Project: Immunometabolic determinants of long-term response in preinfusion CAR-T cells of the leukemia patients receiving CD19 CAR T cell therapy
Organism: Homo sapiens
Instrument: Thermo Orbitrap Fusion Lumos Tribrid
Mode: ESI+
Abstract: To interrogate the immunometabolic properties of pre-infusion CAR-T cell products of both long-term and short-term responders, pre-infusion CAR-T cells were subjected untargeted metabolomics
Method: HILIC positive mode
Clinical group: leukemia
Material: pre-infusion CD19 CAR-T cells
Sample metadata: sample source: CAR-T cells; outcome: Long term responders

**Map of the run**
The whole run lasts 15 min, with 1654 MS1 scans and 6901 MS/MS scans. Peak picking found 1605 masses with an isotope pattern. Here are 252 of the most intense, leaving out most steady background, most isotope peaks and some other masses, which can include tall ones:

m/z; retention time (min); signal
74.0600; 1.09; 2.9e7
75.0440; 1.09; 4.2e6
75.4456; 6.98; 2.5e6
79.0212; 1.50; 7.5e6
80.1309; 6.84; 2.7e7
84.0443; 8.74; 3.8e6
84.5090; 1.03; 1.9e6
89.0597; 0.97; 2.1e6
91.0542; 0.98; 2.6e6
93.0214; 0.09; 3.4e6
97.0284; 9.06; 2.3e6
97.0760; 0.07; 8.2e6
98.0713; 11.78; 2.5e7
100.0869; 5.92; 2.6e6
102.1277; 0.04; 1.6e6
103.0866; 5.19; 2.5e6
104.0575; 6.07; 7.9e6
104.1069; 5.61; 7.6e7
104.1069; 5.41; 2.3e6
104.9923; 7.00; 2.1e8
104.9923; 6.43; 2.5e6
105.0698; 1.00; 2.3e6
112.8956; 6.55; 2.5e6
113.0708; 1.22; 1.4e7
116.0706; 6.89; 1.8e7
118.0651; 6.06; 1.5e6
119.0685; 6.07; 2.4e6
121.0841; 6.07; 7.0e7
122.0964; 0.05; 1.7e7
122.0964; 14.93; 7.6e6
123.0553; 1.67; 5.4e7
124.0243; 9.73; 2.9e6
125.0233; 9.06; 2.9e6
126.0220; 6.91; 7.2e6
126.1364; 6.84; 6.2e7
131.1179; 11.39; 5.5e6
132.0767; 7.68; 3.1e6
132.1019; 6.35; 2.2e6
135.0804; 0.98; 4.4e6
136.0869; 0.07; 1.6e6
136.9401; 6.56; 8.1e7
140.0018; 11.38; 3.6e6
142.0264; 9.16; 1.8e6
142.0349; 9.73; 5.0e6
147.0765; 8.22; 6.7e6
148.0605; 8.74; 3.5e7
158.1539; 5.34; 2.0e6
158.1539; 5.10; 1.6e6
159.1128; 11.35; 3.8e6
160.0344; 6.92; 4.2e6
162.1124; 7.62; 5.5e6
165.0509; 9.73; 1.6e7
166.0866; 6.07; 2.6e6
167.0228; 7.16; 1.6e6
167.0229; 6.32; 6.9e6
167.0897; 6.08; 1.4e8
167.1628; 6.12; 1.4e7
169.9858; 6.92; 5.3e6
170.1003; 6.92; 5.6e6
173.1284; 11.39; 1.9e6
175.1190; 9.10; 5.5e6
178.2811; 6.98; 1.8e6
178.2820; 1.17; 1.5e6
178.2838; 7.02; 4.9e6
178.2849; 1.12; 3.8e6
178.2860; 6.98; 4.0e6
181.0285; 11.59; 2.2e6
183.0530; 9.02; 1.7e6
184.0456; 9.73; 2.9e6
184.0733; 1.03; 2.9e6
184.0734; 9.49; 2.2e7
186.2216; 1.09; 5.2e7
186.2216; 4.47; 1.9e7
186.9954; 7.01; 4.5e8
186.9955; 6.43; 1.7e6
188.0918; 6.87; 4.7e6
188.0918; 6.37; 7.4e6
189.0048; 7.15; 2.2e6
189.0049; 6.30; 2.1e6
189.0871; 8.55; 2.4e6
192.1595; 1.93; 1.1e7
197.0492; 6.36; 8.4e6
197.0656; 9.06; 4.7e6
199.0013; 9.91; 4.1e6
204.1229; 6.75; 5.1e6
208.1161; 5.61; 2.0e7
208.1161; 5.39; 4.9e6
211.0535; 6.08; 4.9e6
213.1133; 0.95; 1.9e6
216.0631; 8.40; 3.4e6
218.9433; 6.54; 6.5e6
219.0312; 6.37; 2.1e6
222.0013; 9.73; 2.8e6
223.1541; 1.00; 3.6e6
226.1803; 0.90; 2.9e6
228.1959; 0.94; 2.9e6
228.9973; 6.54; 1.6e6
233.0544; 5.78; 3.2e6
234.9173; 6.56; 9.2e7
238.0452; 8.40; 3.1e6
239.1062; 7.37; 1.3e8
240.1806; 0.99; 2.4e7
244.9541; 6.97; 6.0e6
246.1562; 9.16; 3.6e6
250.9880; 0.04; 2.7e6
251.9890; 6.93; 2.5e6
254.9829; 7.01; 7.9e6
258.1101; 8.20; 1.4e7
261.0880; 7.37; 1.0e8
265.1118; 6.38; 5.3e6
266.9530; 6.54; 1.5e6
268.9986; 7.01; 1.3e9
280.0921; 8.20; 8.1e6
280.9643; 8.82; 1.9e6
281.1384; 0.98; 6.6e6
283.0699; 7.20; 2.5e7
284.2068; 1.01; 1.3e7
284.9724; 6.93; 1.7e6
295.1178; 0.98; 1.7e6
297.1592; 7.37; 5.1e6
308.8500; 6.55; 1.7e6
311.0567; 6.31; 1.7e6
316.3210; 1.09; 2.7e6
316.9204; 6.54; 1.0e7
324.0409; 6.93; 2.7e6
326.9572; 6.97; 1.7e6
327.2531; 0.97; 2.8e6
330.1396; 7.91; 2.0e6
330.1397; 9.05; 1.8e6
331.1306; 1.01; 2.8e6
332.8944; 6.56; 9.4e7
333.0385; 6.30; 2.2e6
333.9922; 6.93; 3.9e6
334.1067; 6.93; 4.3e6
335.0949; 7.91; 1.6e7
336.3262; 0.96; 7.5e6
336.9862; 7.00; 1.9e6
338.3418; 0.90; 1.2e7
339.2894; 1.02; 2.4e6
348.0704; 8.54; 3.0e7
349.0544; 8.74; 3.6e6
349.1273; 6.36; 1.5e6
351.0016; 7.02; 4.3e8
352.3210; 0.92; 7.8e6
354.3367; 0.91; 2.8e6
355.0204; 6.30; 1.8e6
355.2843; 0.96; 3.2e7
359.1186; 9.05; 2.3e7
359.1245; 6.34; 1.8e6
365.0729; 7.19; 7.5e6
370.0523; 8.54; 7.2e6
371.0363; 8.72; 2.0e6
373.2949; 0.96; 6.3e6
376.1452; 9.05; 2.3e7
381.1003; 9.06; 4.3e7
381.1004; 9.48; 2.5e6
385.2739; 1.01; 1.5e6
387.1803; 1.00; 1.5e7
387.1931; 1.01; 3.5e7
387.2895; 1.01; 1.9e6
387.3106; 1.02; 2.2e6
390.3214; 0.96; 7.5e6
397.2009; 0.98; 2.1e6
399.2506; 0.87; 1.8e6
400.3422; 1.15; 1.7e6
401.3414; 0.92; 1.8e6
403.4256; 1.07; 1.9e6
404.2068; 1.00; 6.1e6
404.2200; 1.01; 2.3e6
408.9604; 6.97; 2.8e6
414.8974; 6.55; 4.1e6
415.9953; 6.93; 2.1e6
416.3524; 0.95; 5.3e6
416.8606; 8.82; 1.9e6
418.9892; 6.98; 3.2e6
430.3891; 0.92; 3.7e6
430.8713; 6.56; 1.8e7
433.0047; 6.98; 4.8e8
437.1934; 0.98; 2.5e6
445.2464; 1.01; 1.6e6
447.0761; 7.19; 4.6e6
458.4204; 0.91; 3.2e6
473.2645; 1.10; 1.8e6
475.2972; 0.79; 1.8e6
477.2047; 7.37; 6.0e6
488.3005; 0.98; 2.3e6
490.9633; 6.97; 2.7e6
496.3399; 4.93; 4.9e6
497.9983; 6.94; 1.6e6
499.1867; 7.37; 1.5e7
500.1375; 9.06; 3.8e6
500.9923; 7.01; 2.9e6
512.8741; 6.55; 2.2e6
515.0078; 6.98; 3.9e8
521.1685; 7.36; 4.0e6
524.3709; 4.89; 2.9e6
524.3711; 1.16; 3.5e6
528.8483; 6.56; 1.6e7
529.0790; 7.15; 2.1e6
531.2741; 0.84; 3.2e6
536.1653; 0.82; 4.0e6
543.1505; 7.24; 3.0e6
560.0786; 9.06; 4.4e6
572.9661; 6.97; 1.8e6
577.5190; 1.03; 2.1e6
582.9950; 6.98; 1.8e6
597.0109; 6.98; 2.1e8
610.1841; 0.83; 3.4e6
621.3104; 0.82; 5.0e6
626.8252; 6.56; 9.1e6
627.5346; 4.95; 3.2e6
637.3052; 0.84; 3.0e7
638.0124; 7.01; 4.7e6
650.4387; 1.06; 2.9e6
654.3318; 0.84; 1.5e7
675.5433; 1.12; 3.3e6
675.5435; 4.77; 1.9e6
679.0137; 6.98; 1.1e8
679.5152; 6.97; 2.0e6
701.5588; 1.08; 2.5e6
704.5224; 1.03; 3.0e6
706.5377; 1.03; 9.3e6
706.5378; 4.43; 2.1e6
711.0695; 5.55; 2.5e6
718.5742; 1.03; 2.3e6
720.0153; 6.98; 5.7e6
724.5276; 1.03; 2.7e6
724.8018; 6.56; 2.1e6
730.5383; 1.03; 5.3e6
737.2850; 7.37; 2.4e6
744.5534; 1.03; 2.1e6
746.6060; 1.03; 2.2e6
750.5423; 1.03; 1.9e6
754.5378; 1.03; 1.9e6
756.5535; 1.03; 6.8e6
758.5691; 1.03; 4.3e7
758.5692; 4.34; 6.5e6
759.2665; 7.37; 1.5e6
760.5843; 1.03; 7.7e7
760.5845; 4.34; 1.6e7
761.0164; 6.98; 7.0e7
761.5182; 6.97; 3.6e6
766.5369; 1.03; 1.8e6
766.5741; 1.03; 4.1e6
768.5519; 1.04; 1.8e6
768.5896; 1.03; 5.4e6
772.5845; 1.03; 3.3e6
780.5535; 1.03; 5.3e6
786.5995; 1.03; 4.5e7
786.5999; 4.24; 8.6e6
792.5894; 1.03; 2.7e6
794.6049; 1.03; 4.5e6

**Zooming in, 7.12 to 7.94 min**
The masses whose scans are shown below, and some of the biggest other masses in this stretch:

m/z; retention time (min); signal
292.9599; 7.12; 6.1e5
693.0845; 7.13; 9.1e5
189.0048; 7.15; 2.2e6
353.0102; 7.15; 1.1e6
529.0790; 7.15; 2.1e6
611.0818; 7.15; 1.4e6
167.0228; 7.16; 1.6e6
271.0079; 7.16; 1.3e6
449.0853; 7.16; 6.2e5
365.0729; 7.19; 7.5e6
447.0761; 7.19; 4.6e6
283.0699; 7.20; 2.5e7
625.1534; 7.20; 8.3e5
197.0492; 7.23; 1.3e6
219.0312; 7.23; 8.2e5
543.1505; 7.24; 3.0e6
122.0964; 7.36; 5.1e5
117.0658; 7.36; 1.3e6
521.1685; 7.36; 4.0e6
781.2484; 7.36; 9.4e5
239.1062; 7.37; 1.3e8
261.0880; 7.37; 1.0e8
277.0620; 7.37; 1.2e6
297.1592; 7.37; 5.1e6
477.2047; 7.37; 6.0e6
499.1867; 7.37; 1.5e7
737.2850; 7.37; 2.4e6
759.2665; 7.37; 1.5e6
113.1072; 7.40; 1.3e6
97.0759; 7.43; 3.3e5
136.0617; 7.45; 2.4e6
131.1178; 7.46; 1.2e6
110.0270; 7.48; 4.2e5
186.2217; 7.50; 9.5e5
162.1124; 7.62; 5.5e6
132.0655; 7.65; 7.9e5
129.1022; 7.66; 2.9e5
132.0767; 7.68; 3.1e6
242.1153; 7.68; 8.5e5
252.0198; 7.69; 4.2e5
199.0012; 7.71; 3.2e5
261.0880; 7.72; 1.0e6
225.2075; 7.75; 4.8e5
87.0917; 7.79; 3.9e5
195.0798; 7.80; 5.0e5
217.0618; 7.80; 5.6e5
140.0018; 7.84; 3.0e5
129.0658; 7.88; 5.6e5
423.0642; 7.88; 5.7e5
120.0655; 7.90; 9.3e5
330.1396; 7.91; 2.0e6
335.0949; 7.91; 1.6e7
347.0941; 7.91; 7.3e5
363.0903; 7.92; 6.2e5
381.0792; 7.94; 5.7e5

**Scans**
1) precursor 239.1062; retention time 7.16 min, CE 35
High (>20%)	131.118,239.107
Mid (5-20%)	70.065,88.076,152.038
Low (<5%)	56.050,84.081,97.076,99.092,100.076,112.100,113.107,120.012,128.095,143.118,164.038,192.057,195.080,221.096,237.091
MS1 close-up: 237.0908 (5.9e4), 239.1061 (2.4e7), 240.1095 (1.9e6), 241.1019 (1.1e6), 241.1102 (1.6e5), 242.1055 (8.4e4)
Assigned product ions: 131.118 C6H15N2O+, 88.076 C4H10NO+. C8H18N2O4S, seen as [M+H]+. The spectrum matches 4-(2-Hydroxyethyl)-1-piperazineethanesulfonic acid, O=S(=O)(O)CCN1CCN(CCO)CC1 (MSI level 2).

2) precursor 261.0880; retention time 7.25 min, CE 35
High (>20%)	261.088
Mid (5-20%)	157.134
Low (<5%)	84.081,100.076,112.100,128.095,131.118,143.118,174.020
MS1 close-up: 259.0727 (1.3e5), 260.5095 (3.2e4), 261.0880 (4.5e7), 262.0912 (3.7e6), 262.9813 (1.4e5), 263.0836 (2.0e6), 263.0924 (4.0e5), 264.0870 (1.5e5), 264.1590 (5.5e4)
Comes out with scan 1, and together they fit one molecule, C8H18N2O4S, as [M+H]+ there and [M+Na]+ here. Assigned ions: 157.134 C8H17N2O+, 100.076 C5H10NO+, 84.081 C5H10N+. [M+Na]+ of C8H18N2O4S, probably 4-(2-Hydroxyethyl)-1-piperazineethanesulfonic acid, O=S(=O)(O)CCN1CCN(CCO)CC1. (p = 0.88).
Chance of each structure for C8H18N2O4S [M+Na]+: 4-(2-Hydroxyethyl)-1-piperazineethanesulfonic acid, O=S(=O)(O)CCN1CCN(CCO)CC1: 88%; not listed: 12%

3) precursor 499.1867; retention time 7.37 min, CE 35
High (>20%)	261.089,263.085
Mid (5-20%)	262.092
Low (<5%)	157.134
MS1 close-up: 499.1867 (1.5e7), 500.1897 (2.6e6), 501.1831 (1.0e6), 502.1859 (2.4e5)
This mass peaks at the same time as that of scan 1, and together they fit one molecule, C8H18N2O4S, as [M+H]+ there and [2M+Na]+ here. C8H18N2O4S, seen as [2M+Na]+; assigned to 4-(2-Hydroxyethyl)-1-piperazineethanesulfonic acid, O=S(=O)(O)CCN1CCN(CCO)CC1. (p = 0.91) Likely class: Diazinanes. This ion alone may not settle the call.

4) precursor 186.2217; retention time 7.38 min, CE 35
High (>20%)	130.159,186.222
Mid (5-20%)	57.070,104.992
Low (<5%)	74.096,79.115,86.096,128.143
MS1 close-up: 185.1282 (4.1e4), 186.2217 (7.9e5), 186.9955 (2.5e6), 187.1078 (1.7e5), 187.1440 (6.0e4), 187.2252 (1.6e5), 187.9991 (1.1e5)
Peaks explained: 130.159 C8H20N+, 74.096 C4H12N+, 57.070 C4H9+. Ion formula C12H28N+; adduct and structure open. (p = 1.00) Likely class: Organonitrogen compounds.

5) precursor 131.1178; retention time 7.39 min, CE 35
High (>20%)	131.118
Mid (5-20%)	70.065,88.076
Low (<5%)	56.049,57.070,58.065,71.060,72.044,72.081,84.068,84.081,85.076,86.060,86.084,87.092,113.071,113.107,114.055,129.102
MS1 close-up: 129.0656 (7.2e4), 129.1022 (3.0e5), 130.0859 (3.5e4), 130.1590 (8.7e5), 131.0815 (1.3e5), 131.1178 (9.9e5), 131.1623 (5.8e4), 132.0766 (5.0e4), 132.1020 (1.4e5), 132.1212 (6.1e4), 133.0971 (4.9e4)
Assigned product ions: 88.076 C4H10NO+, 70.065 C4H8N+. [M+H]+ of C6H14N2O. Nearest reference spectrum 1-Piperazineethanol, OCCN1CCNCC1; the fit is partial, so an isomer is as likely.

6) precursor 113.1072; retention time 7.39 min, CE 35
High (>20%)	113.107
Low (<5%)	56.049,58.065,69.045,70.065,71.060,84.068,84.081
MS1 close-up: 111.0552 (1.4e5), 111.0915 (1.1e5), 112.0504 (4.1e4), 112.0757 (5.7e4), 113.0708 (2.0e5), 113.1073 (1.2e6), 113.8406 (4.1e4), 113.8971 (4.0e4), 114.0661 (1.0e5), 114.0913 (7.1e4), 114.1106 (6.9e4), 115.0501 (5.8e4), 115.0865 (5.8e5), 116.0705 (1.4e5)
Assigned product ions: 84.081 C5H10N+, 70.065 C4H8N+, 58.065 C3H8N+, 56.049 C3H6N+. Putatively 1,4-Diazabicyclo[2.2.2]octane (C6H12N2, [M+H]+): C1CN2CCN1CC2

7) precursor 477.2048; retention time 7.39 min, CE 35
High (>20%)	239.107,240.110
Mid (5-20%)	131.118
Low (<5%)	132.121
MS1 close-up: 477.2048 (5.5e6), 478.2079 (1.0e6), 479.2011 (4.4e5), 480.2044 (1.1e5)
This mass peaks at the same time as that of scan 1, and the two masses fit one molecule, C8H18N2O4S, as [M+H]+ there and [2M+H]+ here. That would make the ion C16H37N4O8S2+.

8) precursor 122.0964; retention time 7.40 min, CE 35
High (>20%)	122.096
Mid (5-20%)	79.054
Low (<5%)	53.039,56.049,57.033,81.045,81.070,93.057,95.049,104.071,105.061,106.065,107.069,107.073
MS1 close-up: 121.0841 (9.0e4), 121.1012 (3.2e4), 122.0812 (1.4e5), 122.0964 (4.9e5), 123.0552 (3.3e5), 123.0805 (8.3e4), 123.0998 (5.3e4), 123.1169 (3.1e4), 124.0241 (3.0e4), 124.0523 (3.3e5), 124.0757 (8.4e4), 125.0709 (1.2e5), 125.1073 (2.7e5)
Fragment formulas: 106.065 C7H8N+, 81.070 C6H9+, 79.054 C6H7+, 56.049 C3H6N+. Ion formula C8H12N+; adduct and structure open. (p = 1.00) Likely class: Pyridines and derivatives.

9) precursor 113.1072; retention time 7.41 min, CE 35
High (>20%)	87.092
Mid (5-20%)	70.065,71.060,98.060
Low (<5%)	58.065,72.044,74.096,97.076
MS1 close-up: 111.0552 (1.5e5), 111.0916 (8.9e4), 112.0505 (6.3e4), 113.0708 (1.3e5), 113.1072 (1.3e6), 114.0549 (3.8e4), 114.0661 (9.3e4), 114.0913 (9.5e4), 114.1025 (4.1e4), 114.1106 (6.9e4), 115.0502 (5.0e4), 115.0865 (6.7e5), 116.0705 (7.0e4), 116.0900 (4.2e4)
Assigned product ions: 87.092 C4H11N2+, 70.065 C4H8N+. Ion formula C6H13N2+; adduct and structure open. (p = 1.00)

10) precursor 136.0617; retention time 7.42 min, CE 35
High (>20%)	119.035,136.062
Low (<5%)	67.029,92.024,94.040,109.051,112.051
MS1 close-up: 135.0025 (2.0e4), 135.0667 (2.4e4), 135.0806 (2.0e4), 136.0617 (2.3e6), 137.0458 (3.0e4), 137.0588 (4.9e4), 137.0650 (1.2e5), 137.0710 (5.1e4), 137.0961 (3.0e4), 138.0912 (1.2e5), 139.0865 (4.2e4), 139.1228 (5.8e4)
Neutral losses: H3N (ammonia) to 119.035. Putatively Adenine (C5H5N5, [M+H]+): Nc1ncnc2[nH]cnc12

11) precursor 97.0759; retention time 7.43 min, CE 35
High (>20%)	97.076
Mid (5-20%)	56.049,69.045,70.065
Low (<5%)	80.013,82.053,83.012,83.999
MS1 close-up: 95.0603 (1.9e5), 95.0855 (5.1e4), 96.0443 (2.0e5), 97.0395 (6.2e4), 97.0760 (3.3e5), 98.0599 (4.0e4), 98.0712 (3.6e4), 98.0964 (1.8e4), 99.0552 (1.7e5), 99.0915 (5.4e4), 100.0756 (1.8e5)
Peaks explained: 70.065 C4H8N+, 69.045 C3H5N2+, 56.049 C3H6N+. Ion formula C5H9N2+; adduct and structure open. (p = 1.00)

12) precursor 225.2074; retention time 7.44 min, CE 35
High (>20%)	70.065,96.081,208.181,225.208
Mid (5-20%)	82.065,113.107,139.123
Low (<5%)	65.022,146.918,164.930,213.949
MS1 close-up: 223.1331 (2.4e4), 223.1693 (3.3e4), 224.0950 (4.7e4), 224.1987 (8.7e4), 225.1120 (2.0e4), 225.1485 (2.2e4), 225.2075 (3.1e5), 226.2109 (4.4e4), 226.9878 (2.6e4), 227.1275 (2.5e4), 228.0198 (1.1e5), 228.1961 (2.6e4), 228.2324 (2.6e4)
Assigned product ions: 208.181 C12H22N3+, 139.123 C8H15N2+, 113.107 C6H13N2+, 96.081 C6H10N+, 82.065 C5H8N+, 70.065 C4H8N+. Likely formula C12H24N4 ([M+H]+, ion C12H25N4+). (p = 0.89).
Chance of each structure for C12H24N4 [M+H]+: CC1CC2NC(C)NC3NC(C)CC(N1)C23: 18%; 5,12-dimethyl-1,4,8,11-tetrazacyclotetradeca-4,11-diene, CC1=NCCNCCC(C)=NCCNCC1: 8%; CC1CC2NC(C)CC3NC(C)CC(N1)N32: 7%; not listed: 67%

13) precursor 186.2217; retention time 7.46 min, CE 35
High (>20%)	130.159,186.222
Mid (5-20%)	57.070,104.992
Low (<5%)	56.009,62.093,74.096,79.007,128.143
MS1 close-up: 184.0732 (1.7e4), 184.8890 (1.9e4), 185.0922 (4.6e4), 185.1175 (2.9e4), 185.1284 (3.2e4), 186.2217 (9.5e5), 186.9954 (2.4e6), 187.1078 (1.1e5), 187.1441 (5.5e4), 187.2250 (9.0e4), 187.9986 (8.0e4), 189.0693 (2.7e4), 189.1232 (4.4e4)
Assigned ions: 130.159 C8H20N+, 74.096 C4H12N+, 57.070 C4H9+. Ion formula C12H28N+; adduct and structure open. (p = 1.00)

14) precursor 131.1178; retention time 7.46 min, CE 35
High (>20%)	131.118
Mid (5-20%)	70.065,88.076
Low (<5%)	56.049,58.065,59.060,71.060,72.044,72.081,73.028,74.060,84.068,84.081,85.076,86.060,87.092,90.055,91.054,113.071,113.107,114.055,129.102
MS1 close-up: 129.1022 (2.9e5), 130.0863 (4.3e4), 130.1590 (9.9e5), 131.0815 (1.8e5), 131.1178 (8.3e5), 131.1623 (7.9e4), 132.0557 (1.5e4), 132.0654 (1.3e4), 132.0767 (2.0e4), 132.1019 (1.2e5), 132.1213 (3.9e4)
Assigned product ions: 88.076 C4H10NO+, 86.060 C4H8NO+, 84.081 C5H10N+, 71.060 C3H7N2+, 70.065 C4H8N+, 56.049 C3H6N+. Ion formula C6H15N2O+; adduct and structure open. Possibly formed in the source. (p = 1.00)

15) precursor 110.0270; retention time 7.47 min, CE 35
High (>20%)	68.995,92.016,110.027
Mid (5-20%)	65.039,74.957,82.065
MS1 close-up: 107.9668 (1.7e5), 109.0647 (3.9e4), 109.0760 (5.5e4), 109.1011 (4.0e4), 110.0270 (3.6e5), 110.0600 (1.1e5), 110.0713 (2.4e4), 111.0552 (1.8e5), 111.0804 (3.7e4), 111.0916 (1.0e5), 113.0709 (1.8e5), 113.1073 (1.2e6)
Ion formula C2H8NO2S+; adduct and structure open.

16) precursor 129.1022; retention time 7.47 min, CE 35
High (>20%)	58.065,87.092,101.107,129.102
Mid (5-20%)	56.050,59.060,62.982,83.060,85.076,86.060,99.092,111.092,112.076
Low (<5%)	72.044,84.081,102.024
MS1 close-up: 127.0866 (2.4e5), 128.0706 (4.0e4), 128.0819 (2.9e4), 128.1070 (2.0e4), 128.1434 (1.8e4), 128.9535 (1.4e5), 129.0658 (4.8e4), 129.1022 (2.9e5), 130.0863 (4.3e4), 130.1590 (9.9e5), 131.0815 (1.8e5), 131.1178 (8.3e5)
Peaks explained: 101.107 C5H13N2+, 87.092 C4H11N2+. Likely formula C6H12N2O ([M+H]+, ion C6H13N2O+). (p = 0.97).
Chance of each structure for C6H12N2O [M+H]+: 4-methylpiperazine-1-carbaldehyde, CN1CCN(C=O)CC1: 35%; 1-Acetylpiperazine, CC(=O)N1CCNCC1: 4%; not listed: 61%

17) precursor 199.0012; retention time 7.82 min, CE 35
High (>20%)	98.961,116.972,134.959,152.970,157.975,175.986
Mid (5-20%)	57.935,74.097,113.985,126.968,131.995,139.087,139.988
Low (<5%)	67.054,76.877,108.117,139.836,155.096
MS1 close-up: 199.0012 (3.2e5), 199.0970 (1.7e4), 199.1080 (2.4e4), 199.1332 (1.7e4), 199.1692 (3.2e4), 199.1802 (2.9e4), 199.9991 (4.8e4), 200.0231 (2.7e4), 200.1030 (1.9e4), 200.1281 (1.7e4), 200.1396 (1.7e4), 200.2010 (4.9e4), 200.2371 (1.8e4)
Likely inorganic or metal-containing ion. (p = 0.80)

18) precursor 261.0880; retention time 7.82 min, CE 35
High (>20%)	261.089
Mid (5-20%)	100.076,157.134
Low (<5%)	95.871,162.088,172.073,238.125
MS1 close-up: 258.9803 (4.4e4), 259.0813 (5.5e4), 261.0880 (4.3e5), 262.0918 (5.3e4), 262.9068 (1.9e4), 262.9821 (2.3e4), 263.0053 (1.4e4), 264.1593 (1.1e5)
Ion formula C8H18N2NaO4S+; adduct and structure open. This ion alone may not settle the call.

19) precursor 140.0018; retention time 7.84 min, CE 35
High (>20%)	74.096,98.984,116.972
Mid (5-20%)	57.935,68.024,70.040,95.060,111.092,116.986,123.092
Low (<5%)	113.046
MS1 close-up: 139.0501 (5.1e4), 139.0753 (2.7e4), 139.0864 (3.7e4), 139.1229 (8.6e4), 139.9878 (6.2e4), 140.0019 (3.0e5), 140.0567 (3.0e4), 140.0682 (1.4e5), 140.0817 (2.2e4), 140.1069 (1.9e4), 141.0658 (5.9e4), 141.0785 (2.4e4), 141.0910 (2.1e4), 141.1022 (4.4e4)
Likely inorganic or metal-containing ion. (p = 0.80) The spectrum may be mixed.

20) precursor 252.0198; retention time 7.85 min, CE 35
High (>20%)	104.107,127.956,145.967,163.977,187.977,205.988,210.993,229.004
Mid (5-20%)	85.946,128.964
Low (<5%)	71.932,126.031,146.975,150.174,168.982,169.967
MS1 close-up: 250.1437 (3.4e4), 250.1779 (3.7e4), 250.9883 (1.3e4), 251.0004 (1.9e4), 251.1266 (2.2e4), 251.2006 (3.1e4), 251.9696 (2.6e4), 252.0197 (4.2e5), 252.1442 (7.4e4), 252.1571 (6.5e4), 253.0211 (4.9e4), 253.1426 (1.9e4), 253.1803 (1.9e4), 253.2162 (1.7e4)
Likely inorganic or metal-containing ion. (p = 0.80)

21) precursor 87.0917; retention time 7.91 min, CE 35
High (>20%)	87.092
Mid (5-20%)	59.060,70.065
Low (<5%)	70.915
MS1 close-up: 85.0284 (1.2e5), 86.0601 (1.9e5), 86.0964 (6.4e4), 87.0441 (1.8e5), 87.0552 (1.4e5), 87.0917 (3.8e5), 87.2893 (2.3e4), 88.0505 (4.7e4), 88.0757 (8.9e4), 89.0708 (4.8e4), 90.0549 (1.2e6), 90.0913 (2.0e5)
Peaks explained: 70.065 C4H8N+, 59.060 C2H7N2+. Likely formula C4H10N2 ([M+H]+, ion C4H11N2+). (p = 0.88) The spectrum may be mixed.
Chance of each structure for C4H10N2 [M+H]+: 2-methylcyclopropane-1,1-diamine, CC1CC1(N)N: 35%; 2-methylazetidin-2-amine, CC1(N)CCN1: 10%; 1,3-dimethylaziridin-2-amine, CC1C(N)N1C: 4%; not listed: 51%

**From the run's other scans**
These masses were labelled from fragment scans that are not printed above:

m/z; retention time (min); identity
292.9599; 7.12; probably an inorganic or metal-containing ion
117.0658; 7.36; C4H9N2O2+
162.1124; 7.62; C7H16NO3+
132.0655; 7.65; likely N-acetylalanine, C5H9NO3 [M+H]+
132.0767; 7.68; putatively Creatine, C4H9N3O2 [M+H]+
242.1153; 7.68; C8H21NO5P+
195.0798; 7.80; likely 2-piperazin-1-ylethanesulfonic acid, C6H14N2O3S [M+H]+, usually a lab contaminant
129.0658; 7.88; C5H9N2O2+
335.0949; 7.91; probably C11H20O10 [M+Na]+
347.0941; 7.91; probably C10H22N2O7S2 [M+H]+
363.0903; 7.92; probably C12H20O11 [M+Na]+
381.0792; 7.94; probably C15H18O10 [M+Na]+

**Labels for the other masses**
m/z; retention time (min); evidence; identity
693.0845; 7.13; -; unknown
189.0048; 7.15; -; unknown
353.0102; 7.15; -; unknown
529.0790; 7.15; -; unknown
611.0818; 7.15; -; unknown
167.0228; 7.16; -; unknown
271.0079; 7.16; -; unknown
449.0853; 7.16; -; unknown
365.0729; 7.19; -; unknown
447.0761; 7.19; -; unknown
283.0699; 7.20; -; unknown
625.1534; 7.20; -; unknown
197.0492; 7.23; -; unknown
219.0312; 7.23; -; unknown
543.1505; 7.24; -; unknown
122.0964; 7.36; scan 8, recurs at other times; C8H12N+ (perhaps background, or a peak's tail)
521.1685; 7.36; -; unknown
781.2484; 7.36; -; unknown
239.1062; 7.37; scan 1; putatively 4-(2-Hydroxyethyl)-1-piperazineethanesulfonic acid, C8H18N2O4S [M+H]+, usually a lab contaminant
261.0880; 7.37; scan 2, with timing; probably [M+Na]+ of the molecule that gives 239.1062 (C8H18N2O4S), usually a lab contaminant
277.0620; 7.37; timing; probably [M+K]+ of the molecule that gives 239.1062 (C8H18N2O4S), usually a lab contaminant
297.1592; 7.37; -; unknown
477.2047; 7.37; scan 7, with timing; probably [2M+H]+ of the molecule that gives 239.1062 (C8H18N2O4S), usually a lab contaminant
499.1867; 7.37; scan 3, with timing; probably [2M+Na]+ of the molecule that gives 239.1062 (C8H18N2O4S), usually a lab contaminant
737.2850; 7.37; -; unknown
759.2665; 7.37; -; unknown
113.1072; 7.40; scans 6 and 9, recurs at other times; putatively 1,4-Diazabicyclo[2.2.2]octane, C6H12N2 [M+H]+, usually a lab contaminant (perhaps background, or a peak's tail)
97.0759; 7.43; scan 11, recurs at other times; C5H9N2+ (perhaps background, or a peak's tail)
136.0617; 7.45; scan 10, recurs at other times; putatively Adenine, C5H5N5 [M+H]+ (perhaps background, or a peak's tail)
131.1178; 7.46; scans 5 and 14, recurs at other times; tentatively 1-Piperazineethanol or an isomer, C6H14N2O [M+H]+, usually a lab contaminant (perhaps background, or a peak's tail)
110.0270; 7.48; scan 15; probably C2H8NO2S+
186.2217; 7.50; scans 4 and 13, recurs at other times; C12H28N+ (perhaps background, or a peak's tail)
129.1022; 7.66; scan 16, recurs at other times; probably C6H12N2O [M+H]+ (perhaps background, or a peak's tail)
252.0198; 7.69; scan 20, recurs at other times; probably an inorganic or metal-containing ion (perhaps background, or a peak's tail)
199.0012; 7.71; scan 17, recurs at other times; probably an inorganic or metal-containing ion (perhaps background, or a peak's tail)
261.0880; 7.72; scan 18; probably C8H18N2NaO4S+
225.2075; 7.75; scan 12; probably C12H24N4 [M+H]+
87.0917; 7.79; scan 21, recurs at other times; probably C4H10N2 [M+H]+ (the spectrum may be mixed) (perhaps background, or a peak's tail)
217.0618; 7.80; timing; probably [M+Na]+ of the molecule that gives 195.0798 (likely 2-piperazin-1-ylethanesulfonic acid), usually a lab contaminant
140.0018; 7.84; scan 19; probably an inorganic or metal-containing ion
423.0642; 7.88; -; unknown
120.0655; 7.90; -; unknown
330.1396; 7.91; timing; probably [M+NH4]+ of the molecule that gives 335.0949 (C11H20O10)

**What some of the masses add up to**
- At 7.37 min, 5 masses probably come from one molecule, putatively 4-(2-Hydroxyethyl)-1-piperazineethanesulfonic acid (C8H18N2O4S), usually a lab contaminant: 239.1062 [M+H]+, 261.0880 [M+Na]+, 277.0620 [M+K]+, 477.2047 [2M+H]+ and 499.1867 [2M+Na]+.
- At 7.80 min, 2 masses probably come from one molecule, likely 2-piperazin-1-ylethanesulfonic acid (C6H14N2O3S), usually a lab contaminant: 195.0798 [M+H]+ and 217.0618 [M+Na]+.
- At 7.91 min, 2 masses probably come from one molecule, C11H20O10: 335.0949 [M+Na]+ and 330.1396 [M+NH4]+.